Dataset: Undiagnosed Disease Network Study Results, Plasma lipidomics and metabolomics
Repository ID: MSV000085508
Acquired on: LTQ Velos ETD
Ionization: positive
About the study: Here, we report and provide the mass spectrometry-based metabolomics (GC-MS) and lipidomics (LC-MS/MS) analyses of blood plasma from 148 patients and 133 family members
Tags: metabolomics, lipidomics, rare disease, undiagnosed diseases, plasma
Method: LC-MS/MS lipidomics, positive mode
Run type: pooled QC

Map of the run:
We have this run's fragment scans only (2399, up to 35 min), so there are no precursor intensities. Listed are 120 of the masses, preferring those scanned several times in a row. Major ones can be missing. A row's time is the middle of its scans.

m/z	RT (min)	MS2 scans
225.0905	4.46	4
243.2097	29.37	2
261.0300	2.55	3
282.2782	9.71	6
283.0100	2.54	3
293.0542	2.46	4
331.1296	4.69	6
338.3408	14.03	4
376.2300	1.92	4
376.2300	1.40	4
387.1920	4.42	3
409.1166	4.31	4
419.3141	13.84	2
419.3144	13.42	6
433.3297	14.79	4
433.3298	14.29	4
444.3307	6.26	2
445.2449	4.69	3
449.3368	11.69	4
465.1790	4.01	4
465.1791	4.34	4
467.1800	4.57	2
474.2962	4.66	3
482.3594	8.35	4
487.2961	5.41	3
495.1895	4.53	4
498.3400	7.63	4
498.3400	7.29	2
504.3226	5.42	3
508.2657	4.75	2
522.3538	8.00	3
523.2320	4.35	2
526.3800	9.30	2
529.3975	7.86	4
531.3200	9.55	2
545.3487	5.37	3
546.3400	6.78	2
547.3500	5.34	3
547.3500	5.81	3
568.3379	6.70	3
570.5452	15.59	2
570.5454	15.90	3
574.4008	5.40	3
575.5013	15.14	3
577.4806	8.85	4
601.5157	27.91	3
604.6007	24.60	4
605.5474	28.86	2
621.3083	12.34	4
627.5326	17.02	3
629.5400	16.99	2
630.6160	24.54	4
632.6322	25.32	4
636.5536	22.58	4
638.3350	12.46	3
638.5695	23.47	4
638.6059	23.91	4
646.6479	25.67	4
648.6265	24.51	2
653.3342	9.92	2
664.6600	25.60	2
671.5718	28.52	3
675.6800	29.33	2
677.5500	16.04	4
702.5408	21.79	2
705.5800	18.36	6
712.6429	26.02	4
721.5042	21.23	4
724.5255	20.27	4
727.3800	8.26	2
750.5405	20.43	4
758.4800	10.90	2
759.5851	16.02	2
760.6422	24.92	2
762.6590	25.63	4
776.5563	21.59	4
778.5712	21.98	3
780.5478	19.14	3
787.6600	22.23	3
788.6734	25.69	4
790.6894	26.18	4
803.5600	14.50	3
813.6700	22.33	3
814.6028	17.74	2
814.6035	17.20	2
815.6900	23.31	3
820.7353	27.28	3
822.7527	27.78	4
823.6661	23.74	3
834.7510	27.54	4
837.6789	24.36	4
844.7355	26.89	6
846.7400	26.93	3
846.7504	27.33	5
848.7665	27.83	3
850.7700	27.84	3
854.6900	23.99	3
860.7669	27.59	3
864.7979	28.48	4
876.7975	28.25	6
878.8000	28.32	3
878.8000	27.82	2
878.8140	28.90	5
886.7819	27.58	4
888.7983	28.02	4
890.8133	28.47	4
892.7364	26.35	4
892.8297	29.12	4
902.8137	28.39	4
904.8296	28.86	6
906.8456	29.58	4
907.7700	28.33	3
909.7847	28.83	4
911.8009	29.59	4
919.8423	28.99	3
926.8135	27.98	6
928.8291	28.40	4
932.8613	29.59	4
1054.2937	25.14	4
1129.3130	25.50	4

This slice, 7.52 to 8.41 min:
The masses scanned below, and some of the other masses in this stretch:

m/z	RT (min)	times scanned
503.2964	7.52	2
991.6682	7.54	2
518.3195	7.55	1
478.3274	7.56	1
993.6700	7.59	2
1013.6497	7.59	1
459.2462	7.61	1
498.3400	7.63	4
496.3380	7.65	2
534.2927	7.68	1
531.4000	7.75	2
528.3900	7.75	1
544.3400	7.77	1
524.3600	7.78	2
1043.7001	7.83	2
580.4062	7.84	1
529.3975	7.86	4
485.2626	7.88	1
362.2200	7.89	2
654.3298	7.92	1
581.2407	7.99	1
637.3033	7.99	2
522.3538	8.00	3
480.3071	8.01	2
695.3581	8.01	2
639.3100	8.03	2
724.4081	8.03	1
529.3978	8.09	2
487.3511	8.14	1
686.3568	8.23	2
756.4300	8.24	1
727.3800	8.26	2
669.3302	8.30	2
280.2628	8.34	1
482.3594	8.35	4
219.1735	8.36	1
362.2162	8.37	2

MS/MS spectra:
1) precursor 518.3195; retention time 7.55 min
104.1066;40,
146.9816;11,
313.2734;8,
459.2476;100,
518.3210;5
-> Likely the lipid LPC 16:0 (C24H50NO7P, [M+Na]+).
Peaks: m/z 104.1066 C5H14NO+; m/z 146.9816 C2H5NaO4P+; m/z 313.2734 C19H37O3+; m/z 459.2476 C21H41NaO7P+ (loss of C3H9N); m/z 518.3210 C24H50NNaO7P+ precursor

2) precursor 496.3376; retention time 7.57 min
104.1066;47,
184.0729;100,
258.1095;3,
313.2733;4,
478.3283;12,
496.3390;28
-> [M+H]+ of LPC 16:0, C24H50NO7P (rule-based lipid annotation). The spectrum gives chain length, not branching or attachment site.
Peaks: m/z 104.1066 C5H14NO+; m/z 184.0729 C5H15NO4P+; m/z 478.3283 C24H49NO6P+ (loss of H2O); m/z 496.3390 C24H51NO7P+ precursor

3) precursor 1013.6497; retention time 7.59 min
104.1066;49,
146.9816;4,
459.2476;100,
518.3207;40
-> Appears at about the same time as scan 1, and the two masses fit one molecule, C24H50NO7P, as [M+Na]+ there and [2M+Na]+ here. The ion is then C48H100N2NaO14P2+.
Peaks: m/z 104.1066 C5H14NO+

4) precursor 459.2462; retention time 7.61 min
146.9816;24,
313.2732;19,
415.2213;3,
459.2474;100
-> [M+Na]+ of C21H41O7P; a weak lead is C=COP(=O)(O)OCC(O)COC(=O)CCCCCCCCCCCCCCC or something close to it.
Ranked candidates for C21H41O7P [M+Na]+: C=COP(=O)(O)OCC(O)COC(=O)CCCCCCCCCCCCCCC 0.25; CCCCCCCCCCCCCCCC(=O)OCC(O)COP1(=O)OCCO1 (in silico) 0.10; something else 0.65
Peaks: m/z 146.9816 C2H5NaO4P+; m/z 313.2732 C19H37O3+; m/z 415.2213 C19H37NaO6P+ (loss of C2H4O); m/z 459.2474 C21H41NaO7P+ precursor

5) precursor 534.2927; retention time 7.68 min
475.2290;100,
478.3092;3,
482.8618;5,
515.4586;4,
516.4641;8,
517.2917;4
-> Comes out with scan 2, and the two masses fit one molecule, C24H50NO7P, as [M+H]+ there and [M+K]+ here. So this ion is probably C24H50KNO7P+.

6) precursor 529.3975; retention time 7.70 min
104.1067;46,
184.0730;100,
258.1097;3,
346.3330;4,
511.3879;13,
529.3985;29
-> Losses from the precursor: H2O to 511.3879. Formula candidates: C32H53N2O4+, score 0.78; C25H58N2O7P+, score 0.20. If right, neutral C32H52N2O4, [M+H]+. Under C32H53N2O4+: assigned ions: 511.3879 C32H51N2O3+, 104.1067 C5H14NO+.

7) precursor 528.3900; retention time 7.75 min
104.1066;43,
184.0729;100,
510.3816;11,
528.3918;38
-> Losses from the precursor: H2O to 510.3816. Small ions: 104.1066 C5H14NO+.

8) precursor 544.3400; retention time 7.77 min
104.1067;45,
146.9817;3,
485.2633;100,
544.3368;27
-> Likely the lipid LPC 20:4 (C28H50NO7P, [M+H]+).
Peaks: m/z 104.1067 C5H14NO+; m/z 485.2633 C25H42O7P+ (loss of C3H9N); m/z 544.3368 C28H51NO7P+ precursor

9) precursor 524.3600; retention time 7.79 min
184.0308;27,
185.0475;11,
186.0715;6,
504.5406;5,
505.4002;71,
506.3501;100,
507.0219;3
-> Ion formula C26H53NO7P+; adduct and structure open. What was isolated is the M+2 isotope of that ion.

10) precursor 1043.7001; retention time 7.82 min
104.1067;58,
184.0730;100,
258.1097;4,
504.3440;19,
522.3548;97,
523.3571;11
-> Ion formula C52H105N2O14P2+; adduct and structure open. Class: Glycerophospholipids.
Peaks: m/z 104.1067 C5H14NO+; m/z 184.0730 C5H15NO4P+

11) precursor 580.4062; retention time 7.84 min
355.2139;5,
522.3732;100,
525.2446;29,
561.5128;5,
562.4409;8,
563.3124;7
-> Ion formula probably C28H59N3O7P+. A better scan would help confirm this.

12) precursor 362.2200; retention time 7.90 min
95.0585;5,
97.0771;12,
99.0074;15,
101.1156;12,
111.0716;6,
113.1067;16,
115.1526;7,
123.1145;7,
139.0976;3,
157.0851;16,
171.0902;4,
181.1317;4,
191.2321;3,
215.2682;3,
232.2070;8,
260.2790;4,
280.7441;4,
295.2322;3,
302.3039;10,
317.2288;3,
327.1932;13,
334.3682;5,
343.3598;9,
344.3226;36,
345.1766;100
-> Small ions: 113.1067 C6H13N2+, 99.0074 C4H3O3+.

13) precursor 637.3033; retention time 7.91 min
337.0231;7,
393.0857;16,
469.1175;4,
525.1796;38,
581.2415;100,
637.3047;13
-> Ion formula probably C33H51O8P2+. This ion alone may not settle the call.
Peaks: m/z 337.0231 C11H15O8P2+; m/z 393.0857 C15H23O8P2+; m/z 469.1175 C21H27O8P2+; m/z 525.1796 C25H35O8P2+; m/z 581.2415 C29H43O8P2+ (loss of C4H8); m/z 637.3047 C33H51O8P2+ precursor

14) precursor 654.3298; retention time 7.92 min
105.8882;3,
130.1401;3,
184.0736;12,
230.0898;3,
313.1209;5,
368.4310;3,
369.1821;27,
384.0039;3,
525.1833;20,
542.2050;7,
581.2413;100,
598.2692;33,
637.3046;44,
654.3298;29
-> Ion formula probably C33H54NO8P2+. A better scan would help confirm this.
Peaks: m/z 184.0736 C5H15NO4P+; m/z 313.1209 C22H17O2+; m/z 369.1821 C19H30O5P+; m/z 542.2050 C25H38NO8P2+; m/z 581.2413 C29H43O8P2+ (loss of C4H11N); m/z 598.2692 C29H46NO8P2+ (loss of C4H8); m/z 637.3046 C33H51O8P2+ (loss of NH3); m/z 654.3298 C33H54NO8P2+ precursor

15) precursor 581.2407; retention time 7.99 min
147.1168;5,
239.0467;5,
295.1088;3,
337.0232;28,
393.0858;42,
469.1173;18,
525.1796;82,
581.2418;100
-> Losses from the precursor: C4H8 to 525.1796. Small ions: 147.1168 C11H15+. Formula candidates: C29H43O8P2+, score 0.20.

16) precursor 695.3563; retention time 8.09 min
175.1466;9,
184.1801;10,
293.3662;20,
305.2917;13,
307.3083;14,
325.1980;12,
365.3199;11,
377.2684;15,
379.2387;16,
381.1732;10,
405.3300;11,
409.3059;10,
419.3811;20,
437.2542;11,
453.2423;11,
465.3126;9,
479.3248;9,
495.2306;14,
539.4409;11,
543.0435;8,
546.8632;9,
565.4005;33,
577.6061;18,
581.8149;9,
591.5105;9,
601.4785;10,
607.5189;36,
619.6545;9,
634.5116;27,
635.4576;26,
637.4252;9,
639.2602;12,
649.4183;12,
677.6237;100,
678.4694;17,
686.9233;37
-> Ion formula probably C35H57N2O8P2+. This ion alone may not settle the call.

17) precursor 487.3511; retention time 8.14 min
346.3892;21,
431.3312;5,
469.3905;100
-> Ion formula probably C29H47N2O4+. A better scan would help confirm this. Much of the strong signal is not assigned to this ion.

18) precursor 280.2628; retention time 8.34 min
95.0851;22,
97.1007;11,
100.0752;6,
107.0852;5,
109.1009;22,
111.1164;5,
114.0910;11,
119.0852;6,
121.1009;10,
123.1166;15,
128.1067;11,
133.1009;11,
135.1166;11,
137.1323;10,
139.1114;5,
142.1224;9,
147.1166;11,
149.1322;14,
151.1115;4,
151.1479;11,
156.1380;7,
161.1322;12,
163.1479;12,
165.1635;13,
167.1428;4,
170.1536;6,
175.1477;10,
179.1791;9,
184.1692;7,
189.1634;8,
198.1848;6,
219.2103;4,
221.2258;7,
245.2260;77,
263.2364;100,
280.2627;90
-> Tentatively the lipid FA 18:2 amide (C18H33NO, [M+H]+).
Peaks: m/z 95.0851 C7H11+; m/z 97.1007 C7H13+; m/z 100.0752 C5H10NO+; m/z 107.0852 C8H11+; m/z 109.1009 C8H13+; m/z 111.1164 C8H15+; m/z 114.0910 C6H12NO+; m/z 119.0852 C9H11+; m/z 121.1009 C9H13+; m/z 123.1166 C9H15+; m/z 128.1067 C7H14NO+; m/z 133.1009 C10H13+; m/z 135.1166 C10H15+; m/z 137.1323 C10H17+; m/z 139.1114 C9H15O+; m/z 142.1224 C8H16NO+; m/z 147.1166 C11H15+; m/z 149.1322 C11H17+; m/z 151.1115 C10H15O+; m/z 151.1479 C11H19+; m/z 156.1380 C9H18NO+; m/z 163.1479 C12H19+; m/z 165.1635 C12H21+; m/z 167.1428 C11H19O+; m/z 170.1536 C10H20NO+; m/z 179.1791 C13H23+; m/z 184.1692 C11H22NO+ (loss of C7H12); m/z 198.1848 C12H24NO+ (loss of C6H10); m/z 219.2103 C16H27+ (loss of C2H7NO); m/z 221.2258 C16H29+ (loss of C2H5NO); m/z 245.2260 C18H29+ (loss of H2O + NH3); m/z 263.2364 C18H31O+ (loss of NH3); m/z 280.2627 C18H34NO+ precursor

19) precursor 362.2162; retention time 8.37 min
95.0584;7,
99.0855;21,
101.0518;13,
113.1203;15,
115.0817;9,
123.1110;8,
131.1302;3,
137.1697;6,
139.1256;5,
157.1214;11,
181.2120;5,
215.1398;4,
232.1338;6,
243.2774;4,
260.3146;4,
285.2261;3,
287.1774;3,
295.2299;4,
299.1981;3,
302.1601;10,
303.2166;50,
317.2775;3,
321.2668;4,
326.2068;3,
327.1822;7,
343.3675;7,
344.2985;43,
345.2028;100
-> Ion formula C17H32NO7+; adduct and structure open. A better scan would help confirm this.

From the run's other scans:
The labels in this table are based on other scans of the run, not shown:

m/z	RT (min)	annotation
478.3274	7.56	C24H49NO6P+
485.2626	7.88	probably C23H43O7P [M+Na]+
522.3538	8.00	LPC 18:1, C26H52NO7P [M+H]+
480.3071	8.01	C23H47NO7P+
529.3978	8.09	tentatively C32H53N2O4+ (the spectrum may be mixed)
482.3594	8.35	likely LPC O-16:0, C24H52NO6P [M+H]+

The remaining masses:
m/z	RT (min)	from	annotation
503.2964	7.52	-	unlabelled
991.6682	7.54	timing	probably [2M+H]+ of the molecule that gives 518.3195 (likely LPC 16:0)
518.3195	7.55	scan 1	likely LPC 16:0, C24H50NO7P [M+Na]+
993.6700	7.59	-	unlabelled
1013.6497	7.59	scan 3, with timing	probably [2M+Na]+ of the molecule that gives 496.3380 (LPC 16:0)
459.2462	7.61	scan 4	tentatively C=COP(=O)(O)OCC(O)COC(=O)CCCCCCCCCCCCCCC or an isomer, C21H41O7P [M+Na]+
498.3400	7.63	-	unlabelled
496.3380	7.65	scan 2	LPC 16:0, C24H50NO7P [M+H]+
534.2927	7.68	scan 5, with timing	probably [M+K]+ of the molecule that gives 496.3380 (LPC 16:0)
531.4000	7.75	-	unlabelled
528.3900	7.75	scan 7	unlabelled
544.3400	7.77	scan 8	likely LPC 20:4, C28H50NO7P [M+H]+
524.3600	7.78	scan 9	perhaps an isotope peak of C26H53NO7P+
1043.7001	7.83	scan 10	C52H105N2O14P2+
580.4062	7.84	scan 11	tentatively C28H59N3O7P+
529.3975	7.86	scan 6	unlabelled
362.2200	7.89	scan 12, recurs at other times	unlabelled (perhaps background, or a peak's tail)
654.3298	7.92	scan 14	tentatively C33H54NO8P2+
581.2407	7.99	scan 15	unlabelled
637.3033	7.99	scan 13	tentatively C33H51O8P2+
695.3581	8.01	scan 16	tentatively C35H57N2O8P2+
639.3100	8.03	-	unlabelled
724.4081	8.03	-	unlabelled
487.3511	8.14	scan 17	tentatively C29H47N2O4+ (the spectrum may be mixed)
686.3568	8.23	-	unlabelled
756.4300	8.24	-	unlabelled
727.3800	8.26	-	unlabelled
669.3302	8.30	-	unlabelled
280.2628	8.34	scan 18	tentatively FA 18:2 amide, C18H33NO [M+H]+
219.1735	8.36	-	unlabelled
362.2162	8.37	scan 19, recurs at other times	probably C17H32NO7+ (perhaps background, or a peak's tail)

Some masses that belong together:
- At 7.55 min, 2 masses probably come from one molecule, likely LPC 16:0 (C24H50NO7P): 518.3195 [M+Na]+ and 991.6682 [2M+H]+.
- At 7.65 min, 3 masses probably come from one molecule, LPC 16:0 (C24H50NO7P): 496.3380 [M+H]+, 534.2927 [M+K]+ and 1013.6497 [2M+Na]+.